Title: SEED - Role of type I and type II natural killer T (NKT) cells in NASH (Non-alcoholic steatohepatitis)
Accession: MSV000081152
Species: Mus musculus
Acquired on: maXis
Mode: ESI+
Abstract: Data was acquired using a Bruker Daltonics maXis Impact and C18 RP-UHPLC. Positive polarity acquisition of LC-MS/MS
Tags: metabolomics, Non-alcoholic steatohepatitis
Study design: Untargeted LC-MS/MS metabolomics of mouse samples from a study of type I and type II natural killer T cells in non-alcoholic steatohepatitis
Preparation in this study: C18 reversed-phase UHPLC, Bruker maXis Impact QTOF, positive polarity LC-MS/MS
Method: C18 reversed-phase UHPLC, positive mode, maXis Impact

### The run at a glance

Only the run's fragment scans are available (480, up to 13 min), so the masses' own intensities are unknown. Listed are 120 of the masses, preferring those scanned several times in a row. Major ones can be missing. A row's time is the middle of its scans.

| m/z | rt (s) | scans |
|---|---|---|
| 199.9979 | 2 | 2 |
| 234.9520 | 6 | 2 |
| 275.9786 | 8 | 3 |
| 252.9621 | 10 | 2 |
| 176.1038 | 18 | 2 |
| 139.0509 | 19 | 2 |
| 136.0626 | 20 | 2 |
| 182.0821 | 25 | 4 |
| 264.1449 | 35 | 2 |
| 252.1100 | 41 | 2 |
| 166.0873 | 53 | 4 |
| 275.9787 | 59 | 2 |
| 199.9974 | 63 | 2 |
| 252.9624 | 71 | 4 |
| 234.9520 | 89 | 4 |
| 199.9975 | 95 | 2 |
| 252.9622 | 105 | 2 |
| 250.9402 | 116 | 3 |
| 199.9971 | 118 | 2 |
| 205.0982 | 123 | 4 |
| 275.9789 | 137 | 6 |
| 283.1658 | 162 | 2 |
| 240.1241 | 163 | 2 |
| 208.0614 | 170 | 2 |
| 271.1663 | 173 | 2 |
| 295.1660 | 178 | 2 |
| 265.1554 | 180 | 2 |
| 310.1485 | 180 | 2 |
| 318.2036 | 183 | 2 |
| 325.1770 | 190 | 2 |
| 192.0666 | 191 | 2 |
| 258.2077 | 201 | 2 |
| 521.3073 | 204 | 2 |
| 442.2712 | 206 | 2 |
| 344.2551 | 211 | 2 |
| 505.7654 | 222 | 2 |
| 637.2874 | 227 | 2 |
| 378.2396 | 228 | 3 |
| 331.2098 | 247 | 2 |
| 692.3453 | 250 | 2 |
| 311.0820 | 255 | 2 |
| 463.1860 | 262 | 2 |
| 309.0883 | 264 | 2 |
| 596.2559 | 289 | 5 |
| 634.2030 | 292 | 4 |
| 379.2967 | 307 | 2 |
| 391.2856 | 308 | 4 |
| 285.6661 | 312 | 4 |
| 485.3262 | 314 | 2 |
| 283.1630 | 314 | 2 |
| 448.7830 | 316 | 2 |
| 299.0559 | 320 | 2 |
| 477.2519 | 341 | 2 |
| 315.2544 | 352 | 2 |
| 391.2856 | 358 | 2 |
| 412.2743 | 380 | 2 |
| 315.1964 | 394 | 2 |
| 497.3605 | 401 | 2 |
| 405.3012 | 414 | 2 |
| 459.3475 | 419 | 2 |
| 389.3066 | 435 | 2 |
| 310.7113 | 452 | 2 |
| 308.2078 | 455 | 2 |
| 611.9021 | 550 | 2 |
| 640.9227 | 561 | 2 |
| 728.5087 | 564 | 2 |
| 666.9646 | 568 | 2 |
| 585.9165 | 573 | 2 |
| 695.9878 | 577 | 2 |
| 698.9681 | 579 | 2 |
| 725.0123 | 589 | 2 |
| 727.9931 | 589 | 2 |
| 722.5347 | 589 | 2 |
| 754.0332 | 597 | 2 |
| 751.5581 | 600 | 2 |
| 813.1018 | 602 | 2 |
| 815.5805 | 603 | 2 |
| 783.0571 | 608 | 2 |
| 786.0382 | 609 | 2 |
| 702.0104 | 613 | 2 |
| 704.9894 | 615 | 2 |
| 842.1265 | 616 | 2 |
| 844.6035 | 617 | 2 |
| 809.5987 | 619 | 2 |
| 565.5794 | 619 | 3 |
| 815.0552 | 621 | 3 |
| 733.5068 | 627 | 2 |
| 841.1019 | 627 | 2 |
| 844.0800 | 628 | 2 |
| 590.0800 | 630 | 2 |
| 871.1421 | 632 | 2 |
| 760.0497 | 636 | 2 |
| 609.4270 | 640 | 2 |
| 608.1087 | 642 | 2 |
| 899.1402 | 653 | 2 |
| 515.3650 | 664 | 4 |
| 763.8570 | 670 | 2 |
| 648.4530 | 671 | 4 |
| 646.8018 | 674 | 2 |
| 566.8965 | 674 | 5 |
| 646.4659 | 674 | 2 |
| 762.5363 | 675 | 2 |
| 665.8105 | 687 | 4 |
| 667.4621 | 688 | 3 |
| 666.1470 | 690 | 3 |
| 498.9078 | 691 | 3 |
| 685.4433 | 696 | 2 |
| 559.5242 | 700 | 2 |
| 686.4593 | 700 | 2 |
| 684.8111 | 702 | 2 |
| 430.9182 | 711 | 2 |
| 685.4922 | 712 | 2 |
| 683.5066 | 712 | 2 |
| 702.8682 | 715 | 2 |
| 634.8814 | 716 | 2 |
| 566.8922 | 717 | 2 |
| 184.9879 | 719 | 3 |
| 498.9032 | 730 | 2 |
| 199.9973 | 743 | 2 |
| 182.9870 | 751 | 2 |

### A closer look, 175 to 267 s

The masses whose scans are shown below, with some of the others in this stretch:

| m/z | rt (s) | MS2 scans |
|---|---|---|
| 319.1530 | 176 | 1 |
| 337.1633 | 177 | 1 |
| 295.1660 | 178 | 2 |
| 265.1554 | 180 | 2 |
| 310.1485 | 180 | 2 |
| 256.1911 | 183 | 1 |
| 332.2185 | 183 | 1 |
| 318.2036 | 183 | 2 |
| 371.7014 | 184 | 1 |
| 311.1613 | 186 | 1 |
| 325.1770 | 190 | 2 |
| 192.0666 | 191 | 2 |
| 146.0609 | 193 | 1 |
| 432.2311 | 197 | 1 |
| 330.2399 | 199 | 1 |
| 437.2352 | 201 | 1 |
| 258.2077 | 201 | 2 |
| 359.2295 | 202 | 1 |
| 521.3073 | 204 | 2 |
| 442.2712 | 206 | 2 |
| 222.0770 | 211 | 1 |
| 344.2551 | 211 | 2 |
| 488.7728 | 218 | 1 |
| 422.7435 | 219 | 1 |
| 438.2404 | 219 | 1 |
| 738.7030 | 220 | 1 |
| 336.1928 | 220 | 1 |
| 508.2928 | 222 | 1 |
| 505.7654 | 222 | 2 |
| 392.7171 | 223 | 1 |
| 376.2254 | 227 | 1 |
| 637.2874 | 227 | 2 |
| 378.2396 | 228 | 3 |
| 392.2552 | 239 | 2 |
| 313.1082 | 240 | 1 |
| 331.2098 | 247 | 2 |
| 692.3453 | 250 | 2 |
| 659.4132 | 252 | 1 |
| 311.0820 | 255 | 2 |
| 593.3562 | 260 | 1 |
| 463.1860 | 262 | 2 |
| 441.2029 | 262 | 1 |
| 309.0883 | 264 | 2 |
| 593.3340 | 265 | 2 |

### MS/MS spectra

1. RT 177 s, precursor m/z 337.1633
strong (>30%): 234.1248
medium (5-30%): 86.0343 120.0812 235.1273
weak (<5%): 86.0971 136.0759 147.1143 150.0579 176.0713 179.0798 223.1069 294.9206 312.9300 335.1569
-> Fragments with one fitting formula: 120.0812 C8H10N+.

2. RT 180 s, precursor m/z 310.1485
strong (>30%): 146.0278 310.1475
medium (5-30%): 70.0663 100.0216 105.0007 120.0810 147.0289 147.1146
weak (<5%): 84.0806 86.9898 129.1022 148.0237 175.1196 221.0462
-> Tentative composition C16H24NO3S+. This scan alone may not settle the call.
Possible structures for C16H23NO3S [M+H]+ (probability): CCC(C)(C)c1ccc(OCC2NC(C(=O)O)CS2)cc1: 0.21 | Cc1ccc(C(C)(C)C)c(OCC2NC(C(=O)O)CS2)c1: 0.04 | none of these: 0.75
Assigned peaks: 310.1475 precursor | 146.0278 C5H8NO2S+ (loss of C11H16O) | 120.0810 C8H10N+ (loss of C8H14O3S) | 105.0007 C3H5O2S+ | 100.0216 C4H6NS+ | 86.9898 C3H3OS+ | 84.0806 C5H10N+ | 70.0663 C4H8N+

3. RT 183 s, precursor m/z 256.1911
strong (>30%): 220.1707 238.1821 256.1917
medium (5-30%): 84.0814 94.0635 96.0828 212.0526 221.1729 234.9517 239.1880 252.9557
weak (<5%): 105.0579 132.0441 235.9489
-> Tentative composition C14H26NO3+.
Assigned peaks: 256.1917 precursor | 238.1821 C14H24NO2+ (loss of H2O) | 220.1707 C14H22NO+ (loss of 2 H2O) | 84.0814 C5H10N+ (loss of C9H16O3)

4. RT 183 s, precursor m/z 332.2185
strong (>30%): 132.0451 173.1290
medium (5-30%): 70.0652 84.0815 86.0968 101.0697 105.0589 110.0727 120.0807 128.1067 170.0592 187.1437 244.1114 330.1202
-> C15H30N3O5+; most likely C15H29N3O5 as [M+H]+. No structure assigned.
Possible structures for C15H29N3O5 [M+H]+ (probability): Thr-Val-Ile, CCC(C)C(NC(=O)C(NC(=O)C(N)C(C)O)C(C)C)C(=O)O: 0.19 | Thr-Val-Leu, CC(C)CC(NC(=O)C(NC(=O)C(N)C(C)O)C(C)C)C(=O)O: 0.17 | none of these: 0.64
Assigned peaks: 187.1437 C9H19N2O2+ (loss of C6H11NO3) | 173.1290 C8H17N2O2+ (loss of C7H13NO3) | 132.0451 C8H6NO+ | 128.1067 C7H14NO+ | 120.0807 C8H10N+ | 86.0968 C5H12N+ | 84.0815 C5H10N+ | 70.0652 C4H8N+

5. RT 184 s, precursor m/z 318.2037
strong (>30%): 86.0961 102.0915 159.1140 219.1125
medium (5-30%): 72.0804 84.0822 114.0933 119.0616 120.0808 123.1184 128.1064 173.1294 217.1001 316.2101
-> C14H28N3O5+; most likely C14H27N3O5 as [M+H]+. No structure assigned. This scan alone may not settle the call.
Possible structures for C14H27N3O5 [M+H]+ (probability): Ser-Val-Leu, CC(C)CC(NC(=O)C(NC(=O)C(N)CO)C(C)C)C(=O)O: 0.06 | Ser-Val-Ile, CCC(C)C(NC(=O)C(NC(=O)C(N)CO)C(C)C)C(=O)O: 0.04 | Ser-Leu-Val, CC(C)CC(NC(=O)C(N)CO)C(=O)NC(C(=O)O)C(C)C: 0.03 | none of these: 0.87
Assigned peaks: 219.1125 C12H15N2O2+ | 173.1294 C8H17N2O2+ (loss of C6H11NO3) | 159.1140 C7H15N2O2+ (loss of C7H13NO3) | 123.1184 C9H15+ (loss of C5H13N3O5) | 120.0808 C8H10N+ | 119.0616 C7H7N2+ | 102.0915 C5H12NO+ | 86.0961 C5H12N+ | 84.0822 C5H10N+ | 72.0804 C4H10N+

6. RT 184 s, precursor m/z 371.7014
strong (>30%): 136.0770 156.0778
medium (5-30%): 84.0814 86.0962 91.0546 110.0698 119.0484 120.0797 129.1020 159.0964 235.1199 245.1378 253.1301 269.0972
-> Fragments with one fitting formula: 136.0770 C8H10NO+, 91.0546 C7H7+, 86.0962 C5H12N+, 84.0814 C5H10N+.

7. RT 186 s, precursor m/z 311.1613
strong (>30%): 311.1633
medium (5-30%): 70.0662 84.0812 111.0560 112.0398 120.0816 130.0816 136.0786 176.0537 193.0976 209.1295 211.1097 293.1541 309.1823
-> C15H23N2O5+; most likely C15H22N2O5 as [M+H]+. No structure assigned. This scan alone may not settle the call.
Assigned peaks: 311.1633 precursor | 211.1097 C10H15N2O3+ (loss of C5H8O2) | 209.1295 C11H17N2O2+ (loss of C4H6O3) | 193.0976 C10H13N2O2+ (loss of C5H10O3) | 120.0816 C8H10N+ (loss of C7H13NO5) | 112.0398 C5H6NO2+ (loss of C10H17NO3) | 111.0560 C5H7N2O+ | 84.0812 C5H10N+ | 70.0662 C4H8N+

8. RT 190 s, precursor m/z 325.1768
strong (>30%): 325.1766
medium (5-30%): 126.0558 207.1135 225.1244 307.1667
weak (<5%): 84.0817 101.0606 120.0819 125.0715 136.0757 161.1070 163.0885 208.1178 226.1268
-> Tentative composition C16H25N2O5+. This scan alone may not settle the call.
Assigned peaks: 325.1766 precursor | 307.1667 C16H23N2O4+ (loss of H2O) | 225.1244 C11H17N2O3+ (loss of C5H8O2) | 207.1135 C11H15N2O2+ (loss of C5H10O3) | 161.1070 C10H13N2+ (loss of C6H12O5) | 136.0757 C8H10NO+ (loss of C8H15NO4) | 126.0558 C6H8NO2+ (loss of C10H17NO3) | 125.0715 C6H9N2O+ | 120.0819 C8H10N+ | 101.0606 C5H9O2+ | 84.0817 C5H10N+

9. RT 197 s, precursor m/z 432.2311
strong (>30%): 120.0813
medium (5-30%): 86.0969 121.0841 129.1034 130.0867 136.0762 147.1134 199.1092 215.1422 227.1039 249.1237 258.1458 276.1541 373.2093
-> Fragments with one fitting formula: 129.1034 C6H13N2O+, 120.0813 C8H10N+, 86.0969 C5H12N+.

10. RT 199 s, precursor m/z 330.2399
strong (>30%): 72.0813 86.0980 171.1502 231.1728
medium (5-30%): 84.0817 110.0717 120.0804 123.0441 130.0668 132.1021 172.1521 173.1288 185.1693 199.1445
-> C16H32N3O4+; most likely C16H31N3O4 as [M+H]+. No structure assigned.
Possible structures for C16H31N3O4 [M+H]+ (probability): Val-Val-Leu, CC(C)CC(NC(=O)C(NC(=O)C(N)C(C)C)C(C)C)C(=O)O: 0.29 | Val-Val-Ile, CCC(C)C(NC(=O)C(NC(=O)C(N)C(C)C)C(C)C)C(=O)O: 0.18 | none of these: 0.53
Assigned peaks: 231.1728 C11H23N2O3+ (loss of C5H9NO) | 199.1445 C10H19N2O2+ (loss of C6H13NO2) | 173.1288 C8H17N2O2+ (loss of C8H15NO2) | 171.1502 C9H19N2O+ (loss of C7H13NO3) | 132.1021 C6H14NO2+ (loss of C10H18N2O2) | 123.0441 C7H7O2+ | 120.0804 C8H10N+ | 110.0717 C5H8N3+ | 84.0817 C5H10N+ | 72.0813 C4H10N+

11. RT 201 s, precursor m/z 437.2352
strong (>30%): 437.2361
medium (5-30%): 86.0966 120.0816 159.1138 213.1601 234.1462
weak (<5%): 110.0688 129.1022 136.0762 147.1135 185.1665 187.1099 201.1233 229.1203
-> Fragments with one fitting formula: 120.0816 C8H10N+, 86.0966 C5H12N+.

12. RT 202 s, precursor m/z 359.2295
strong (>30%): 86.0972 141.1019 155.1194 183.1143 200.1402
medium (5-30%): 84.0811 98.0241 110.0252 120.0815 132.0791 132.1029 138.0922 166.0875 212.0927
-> C16H31N4O5+; most likely C16H30N4O5 as [M+H]+. No structure assigned.
Assigned peaks: 212.0927 C10H14NO4+ (loss of C6H17N3O) | 200.1402 C9H18N3O2+ (loss of C7H13NO3) | 183.1143 C9H15N2O2+ (loss of C7H16N2O3) | 166.0875 C9H12NO2+ (loss of C7H19N3O3) | 155.1194 C8H15N2O+ | 141.1019 C7H13N2O+ | 138.0922 C8H12NO+ | 132.1029 C6H14NO2+ | 120.0815 C8H10N+ | 98.0241 C4H4NO2+ | 86.0972 C5H12N+ | 84.0811 C5H10N+

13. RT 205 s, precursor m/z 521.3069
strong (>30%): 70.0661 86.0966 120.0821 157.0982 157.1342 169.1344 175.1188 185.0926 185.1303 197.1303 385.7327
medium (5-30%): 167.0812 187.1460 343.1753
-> Fragments with one fitting formula: 120.0821 C8H10N+, 86.0966 C5H12N+, 70.0661 C4H8N+.

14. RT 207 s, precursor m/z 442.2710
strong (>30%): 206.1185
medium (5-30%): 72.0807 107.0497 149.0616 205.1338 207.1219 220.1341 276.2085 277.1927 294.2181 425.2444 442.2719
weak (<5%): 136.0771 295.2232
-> C25H36N3O4+; most likely C25H35N3O4 as [M+H]+. No structure assigned.
Possible structures for C25H35N3O4 [M+H]+ (probability): NCCCCN(CCCNC(=O)CCc1ccc(O)cc1)C(=O)CCc1ccc(O)cc1 (in silico): 0.11 | O=C(CCc1ccc(O)cc1)NCCCCNCCCNC(=O)CCc1ccc(O)cc1 (in silico): 0.05 | none of these: 0.84
Assigned peaks: 442.2719 precursor | 425.2444 C25H33N2O4+ (loss of NH3) | 294.2181 C16H28N3O2+ (loss of C9H8O2) | 277.1927 C16H25N2O2+ (loss of C9H11NO2) | 276.2085 C16H26N3O+ (loss of C9H10O3) | 220.1341 C13H18NO2+ | 206.1185 C12H16NO2+ | 205.1338 C12H17N2O+ | 136.0771 C8H10NO+ | 107.0497 C7H7O+ | 72.0807 C4H10N+

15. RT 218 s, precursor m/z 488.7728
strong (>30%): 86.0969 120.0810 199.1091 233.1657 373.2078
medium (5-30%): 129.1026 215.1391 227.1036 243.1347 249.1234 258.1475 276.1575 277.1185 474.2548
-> Fragments with one fitting formula: 120.0810 C8H10N+, 86.0969 C5H12N+.

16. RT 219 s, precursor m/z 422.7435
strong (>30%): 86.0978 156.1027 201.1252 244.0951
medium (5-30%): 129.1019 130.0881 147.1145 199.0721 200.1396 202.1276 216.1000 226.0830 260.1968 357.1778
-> Fragments with one fitting formula: 86.0978 C5H12N+.

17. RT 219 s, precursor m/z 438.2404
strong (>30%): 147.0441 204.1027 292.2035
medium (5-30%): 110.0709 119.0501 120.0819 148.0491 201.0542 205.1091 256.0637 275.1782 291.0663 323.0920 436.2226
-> [M+H]+ of C25H31N3O4, probably Dicoumaroyl Spermidine, O=C(C=Cc1ccc(O)cc1)NCCCCNCCCNC(=O)C=Cc1ccc(O)cc1.
Possible structures for C25H31N3O4 [M+H]+ (probability): Dicoumaroyl Spermidine, O=C(C=Cc1ccc(O)cc1)NCCCCNCCCNC(=O)C=Cc1ccc(O)cc1: 0.74 | O=C1CC(c2ccc(O)cc2)NCCCN(C(=O)C=Cc2ccc(O)cc2)CCCCN1: 0.07 | none of these: 0.19
Assigned peaks: 292.2035 C16H26N3O2+ (loss of C9H6O2) | 275.1782 C16H23N2O2+ (loss of C9H9NO2) | 205.1091 C12H15NO2+• | 204.1027 C12H14NO2+ from *CCCNC(=O)C=Cc1ccc(O)cc1 | 147.0441 C9H7O2+ coumaroyl acylium | 120.0819 C8H10N+ | 119.0501 C8H7O+ from *C=Cc1ccc(O)cc1 | 110.0709 C5H8N3+

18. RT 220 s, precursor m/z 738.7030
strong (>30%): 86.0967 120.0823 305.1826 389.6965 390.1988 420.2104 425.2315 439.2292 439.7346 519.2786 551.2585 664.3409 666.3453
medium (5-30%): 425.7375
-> Fragments with one fitting formula: 120.0823 C8H10N+, 86.0967 C5H12N+.

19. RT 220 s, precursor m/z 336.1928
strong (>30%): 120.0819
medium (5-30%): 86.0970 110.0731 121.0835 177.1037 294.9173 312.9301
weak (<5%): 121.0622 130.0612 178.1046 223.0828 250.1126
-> C17H26N3O4+; most likely C17H25N3O4 as [M+H]+. No structure assigned.
Possible structures for C17H25N3O4 [M+H]+ (probability): Gly-Phe-Leu, CC(C)CC(NC(=O)C(Cc1ccccc1)NC(=O)CN)C(=O)O: 0.20 | Gly-Phe-Ile, CCC(C)C(NC(=O)C(Cc1ccccc1)NC(=O)CN)C(=O)O: 0.06 | Phe-Gly-Leu, CC(C)CC(NC(=O)CNC(=O)C(N)Cc1ccccc1)C(=O)O: 0.03 | none of these: 0.71
Assigned peaks: 177.1037 C10H13N2O+ (loss of C7H13NO3) | 130.0612 C4H8N3O2+ | 120.0819 C8H10N+ | 86.0970 C5H12N+

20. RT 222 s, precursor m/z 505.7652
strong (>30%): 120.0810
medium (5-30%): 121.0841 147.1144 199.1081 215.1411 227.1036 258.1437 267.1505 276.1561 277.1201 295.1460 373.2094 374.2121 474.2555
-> Fragments with one fitting formula: 120.0810 C8H10N+.

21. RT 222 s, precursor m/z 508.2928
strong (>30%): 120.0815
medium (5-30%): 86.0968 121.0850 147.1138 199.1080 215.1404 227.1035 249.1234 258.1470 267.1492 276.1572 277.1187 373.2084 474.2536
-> Fragments with one fitting formula: 120.0815 C8H10N+, 86.0968 C5H12N+.

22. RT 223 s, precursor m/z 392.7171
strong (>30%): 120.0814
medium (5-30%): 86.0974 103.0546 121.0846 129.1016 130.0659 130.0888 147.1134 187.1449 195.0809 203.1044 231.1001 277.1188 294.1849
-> Fragments with one fitting formula: 130.0659 C9H8N+, 120.0814 C8H10N+, 103.0546 C8H7+, 86.0974 C5H12N+.

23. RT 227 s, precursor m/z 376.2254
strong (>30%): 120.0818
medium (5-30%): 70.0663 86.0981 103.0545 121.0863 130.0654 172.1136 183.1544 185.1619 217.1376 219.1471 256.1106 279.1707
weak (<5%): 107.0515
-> C20H30N3O4+; most likely C20H29N3O4 as [M+H]+. No structure assigned.
Assigned peaks: 279.1707 C15H23N2O3+ (loss of C5H7NO) | 172.1136 C12H14N+ | 130.0654 C9H8N+ | 120.0818 C8H10N+ | 103.0545 C8H7+ | 70.0663 C4H8N+

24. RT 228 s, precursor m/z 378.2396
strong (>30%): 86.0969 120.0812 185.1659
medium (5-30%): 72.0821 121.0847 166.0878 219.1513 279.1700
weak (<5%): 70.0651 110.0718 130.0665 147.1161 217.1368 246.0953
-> C20H32N3O4+; most likely C20H31N3O4 as [M+H]+. No structure assigned. Likely class: Polypeptides.
Possible structures for C20H31N3O4 [M+H]+ (probability): Val-Leu-Phe, CC(C)CC(NC(=O)C(N)C(C)C)C(=O)NC(Cc1ccccc1)C(=O)O: 0.19 | Val-Ile-Phe, CCC(C)C(NC(=O)C(N)C(C)C)C(=O)NC(Cc1ccccc1)C(=O)O: 0.08 | none of these: 0.73
Assigned peaks: 279.1700 C15H23N2O3+ (loss of C5H9NO) | 219.1513 C13H19N2O+ (loss of C7H13NO3) | 185.1659 C10H21N2O+ (loss of C10H11NO3) | 166.0878 C9H12NO2+ | 120.0812 C8H10N+ | 86.0969 C5H12N+ | 72.0821 C4H10N+

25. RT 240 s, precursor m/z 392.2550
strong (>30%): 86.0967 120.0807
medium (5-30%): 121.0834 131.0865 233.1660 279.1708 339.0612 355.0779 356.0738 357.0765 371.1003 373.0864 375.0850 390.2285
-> C21H34N3O4+; most likely C21H33N3O4 as [M+H]+. No structure assigned. This scan alone may not settle the call.
Assigned peaks: 279.1708 C15H23N2O3+ (loss of C6H11NO) | 233.1660 C14H21N2O+ (loss of C7H13NO3) | 131.0865 C10H11+ | 120.0807 C8H10N+ | 86.0967 C5H12N+

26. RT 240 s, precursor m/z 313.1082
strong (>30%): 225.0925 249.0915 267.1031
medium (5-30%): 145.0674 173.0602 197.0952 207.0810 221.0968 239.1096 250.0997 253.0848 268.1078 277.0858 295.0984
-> C18H17O5+; most likely C18H16O5 as [M+H]+. No structure assigned.
Assigned peaks: 295.0984 C18H15O4+ (loss of H2O) | 277.0858 C18H13O3+ (loss of 2 H2O) | 267.1031 C17H15O3+ (loss of CH2O2) | 249.0915 C17H13O2+ (loss of CH2O2 + H2O) | 225.0925 C15H13O2+ (loss of C3H4O3) | 221.0968 C16H13O+ (loss of C2H4O4) | 207.0810 C15H11O+ (loss of C3H6O4) | 173.0602 C11H9O2+ (loss of C7H8O3)

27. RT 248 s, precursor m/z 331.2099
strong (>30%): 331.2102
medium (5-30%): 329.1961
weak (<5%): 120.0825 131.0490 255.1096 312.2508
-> Formula candidates: C21H31OS+, score 0.21.

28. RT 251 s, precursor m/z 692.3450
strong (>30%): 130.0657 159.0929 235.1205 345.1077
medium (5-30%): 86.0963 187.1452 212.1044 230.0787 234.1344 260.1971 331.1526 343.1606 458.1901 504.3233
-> Fragments with one fitting formula: 130.0657 C9H8N+, 86.0963 C5H12N+.

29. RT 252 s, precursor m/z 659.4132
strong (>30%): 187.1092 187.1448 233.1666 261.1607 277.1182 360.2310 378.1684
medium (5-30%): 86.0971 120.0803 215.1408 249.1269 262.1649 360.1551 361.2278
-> C34H55N6O7+; most likely C34H54N6O7 as [M+H]+. No structure assigned. This scan alone may not settle the call.
Assigned peaks: 378.1684 C18H24N3O6+ | 361.2278 C24H29N2O+ | 261.1607 C15H21N2O2+ | 233.1666 C14H21N2O+ | 215.1408 C10H19N2O3+ | 187.1448 C9H19N2O2+ | 187.1092 C8H15N2O3+ | 120.0803 C8H10N+ | 86.0971 C5H12N+

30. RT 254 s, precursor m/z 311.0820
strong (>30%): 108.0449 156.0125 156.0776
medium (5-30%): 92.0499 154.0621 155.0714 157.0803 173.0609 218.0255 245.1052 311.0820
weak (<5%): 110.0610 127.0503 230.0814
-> [M+H]+ of C12H14N4O4S, probably Sulfadimethoxine, COc1cc(NS(=O)(=O)c2ccc(N)cc2)nc(OC)n1. Likely class: Benzene and substituted derivatives.
Possible structures for C12H14N4O4S [M+H]+ (probability): Sulfadimethoxine, COc1cc(NS(=O)(=O)c2ccc(N)cc2)nc(OC)n1: 0.79 | sulphamoprine, COc1cc(OC)nc(NS(=O)(=O)c2ccc(N)cc2)n1: 0.09 | Sulfadoxine, COc1ncnc(NS(=O)(=O)c2ccc(N)cc2)c1OC: 0.05 | none of these: 0.07
Assigned peaks: 311.0820 precursor | 245.1052 C12H13N4O2+ (loss of H2O2S) | 156.0776 C6H10N3O2+ from *Nc1cc(OC)nc(OC)n1 | 156.0125 C6H6NO2S+ from *S(=O)(=O)c1ccc(N)cc1 | 155.0714 C8H11O3+ (loss of C4H4N4OS) | 154.0621 C6H8N3O2+ from *Nc1cc(OC)nc(OC)n1 | 127.0503 C5H7N2O2+ (loss of C7H8N2O2S) | 110.0610 C6H8NO+ | 108.0449 C6H6NO+ | 92.0499 C6H6N+ from *c1ccc(N)cc1

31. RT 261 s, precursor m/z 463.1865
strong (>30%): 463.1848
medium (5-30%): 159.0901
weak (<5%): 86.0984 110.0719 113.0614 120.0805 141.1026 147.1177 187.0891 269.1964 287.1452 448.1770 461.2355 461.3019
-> The ion is C24H28N2NaO6+. Another ion of the same compound would help confirm this.

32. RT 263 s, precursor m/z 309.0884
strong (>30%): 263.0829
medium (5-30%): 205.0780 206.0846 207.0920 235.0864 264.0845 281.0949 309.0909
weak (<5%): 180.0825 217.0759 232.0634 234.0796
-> [M+H]+ of C17H12N2O4, probably Flazin, O=C(O)c1cc2c([nH]c3ccccc32)c(-c2ccc(CO)o2)n1.
Possible structures for C17H12N2O4 [M+H]+ (probability): Flazin, O=C(O)c1cc2c([nH]c3ccccc32)c(-c2ccc(CO)o2)n1: 0.81 | none of these: 0.19
Assigned peaks: 309.0909 precursor | 281.0949 C16H13N2O3+ (loss of CO) | 263.0829 C16H11N2O2+ (loss of CH2O2) | 235.0864 C15H11N2O+ (loss of C2H2O3) | 207.0920 C14H11N2+ (loss of C3H2O4) | 206.0846 C14H10N2+• | 205.0780 C14H9N2+ (loss of C3H4O4)

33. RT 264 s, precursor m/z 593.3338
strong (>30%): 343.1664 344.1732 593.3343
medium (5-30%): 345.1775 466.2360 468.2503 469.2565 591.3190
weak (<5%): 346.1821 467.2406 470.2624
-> C33H45N4O6+; most likely C33H44N4O6 as [M+H]+. No structure assigned.
Possible structures for C33H44N4O6 [M+H]+ (probability): CCC1=C(C)C(=O)NC1CC1=NC(=Cc2[nH]c(CC3NC(=O)C(CC)C3C)c(C)c2CCC(=O)O)C(CCC(=O)O)=C1C (in silico): 0.12 | CCC=C(C)C(Cc1[nH]c(C=C2N=C(CC3NC(=O)C(C)=C3CC)C(C)=C2CCC(=O)O)c(CCC(=O)O)c1C)NC=O: 0.04 | none of these: 0.84
Assigned peaks: 593.3343 precursor | 469.2565 C26H35N3O5+• | 468.2503 C26H34N3O5+ (loss of C7H11NO) | 466.2360 C26H32N3O5+ (loss of C7H13NO) | 344.1732 C19H24N2O4+• | 343.1664 C19H23N2O4+

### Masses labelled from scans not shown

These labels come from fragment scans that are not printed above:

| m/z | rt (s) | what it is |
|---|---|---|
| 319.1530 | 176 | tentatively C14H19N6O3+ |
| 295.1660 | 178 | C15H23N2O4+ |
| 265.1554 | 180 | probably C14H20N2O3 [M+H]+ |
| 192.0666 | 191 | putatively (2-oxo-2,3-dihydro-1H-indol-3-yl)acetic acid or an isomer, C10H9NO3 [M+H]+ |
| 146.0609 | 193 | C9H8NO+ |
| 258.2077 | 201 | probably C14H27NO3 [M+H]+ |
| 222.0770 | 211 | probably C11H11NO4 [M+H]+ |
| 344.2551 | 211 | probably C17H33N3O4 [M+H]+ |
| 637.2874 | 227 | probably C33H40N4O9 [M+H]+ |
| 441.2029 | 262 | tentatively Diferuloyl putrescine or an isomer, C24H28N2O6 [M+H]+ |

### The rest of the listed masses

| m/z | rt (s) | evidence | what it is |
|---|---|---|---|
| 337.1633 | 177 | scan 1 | unlabelled |
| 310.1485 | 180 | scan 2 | tentatively C16H24NO3S+ |
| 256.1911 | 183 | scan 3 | tentatively C14H26NO3+ |
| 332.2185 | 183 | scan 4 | probably C15H29N3O5 [M+H]+ |
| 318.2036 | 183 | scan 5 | probably C14H27N3O5 [M+H]+ |
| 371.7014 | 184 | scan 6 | unlabelled |
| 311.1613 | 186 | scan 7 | probably C15H22N2O5 [M+H]+ |
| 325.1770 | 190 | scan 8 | tentatively C16H25N2O5+ |
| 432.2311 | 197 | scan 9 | unlabelled |
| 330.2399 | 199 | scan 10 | probably C16H31N3O4 [M+H]+ |
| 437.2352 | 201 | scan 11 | unlabelled |
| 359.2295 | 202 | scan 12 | probably C16H30N4O5 [M+H]+ |
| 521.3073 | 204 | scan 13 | unlabelled |
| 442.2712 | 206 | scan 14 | probably C25H35N3O4 [M+H]+ |
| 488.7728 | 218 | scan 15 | unlabelled |
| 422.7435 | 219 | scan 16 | unlabelled |
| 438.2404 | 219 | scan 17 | likely Dicoumaroyl Spermidine, C25H31N3O4 [M+H]+ |
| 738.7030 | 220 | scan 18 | unlabelled |
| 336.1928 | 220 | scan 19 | probably C17H25N3O4 [M+H]+ |
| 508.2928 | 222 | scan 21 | unlabelled |
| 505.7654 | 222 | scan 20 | unlabelled |
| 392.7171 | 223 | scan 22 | unlabelled |
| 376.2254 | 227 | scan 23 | probably C20H29N3O4 [M+H]+ |
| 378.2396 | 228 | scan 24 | probably C20H31N3O4 [M+H]+ |
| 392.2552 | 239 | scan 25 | probably C21H33N3O4 [M+H]+ |
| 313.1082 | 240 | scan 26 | probably C18H16O5 [M+H]+ |
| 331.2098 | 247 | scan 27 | unlabelled |
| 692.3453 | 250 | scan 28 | unlabelled |
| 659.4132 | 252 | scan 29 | probably C34H54N6O7 [M+H]+ |
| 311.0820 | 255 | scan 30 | likely Sulfadimethoxine, C12H14N4O4S [M+H]+, often an added standard |
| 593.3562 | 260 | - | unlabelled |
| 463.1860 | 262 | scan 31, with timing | probably [M+Na]+ of the molecule that gives 441.2029 (tentatively Diferuloyl putrescine or an isomer) |
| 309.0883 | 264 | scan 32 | likely Flazin, C17H12N2O4 [M+H]+ |
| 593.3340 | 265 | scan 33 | probably C33H44N4O6 [M+H]+ |

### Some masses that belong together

- At 262 s, 2 masses probably come from one molecule, tentatively Diferuloyl putrescine or an isomer (C24H28N2O6): 441.2029 [M+H]+ and 463.1860 [M+Na]+.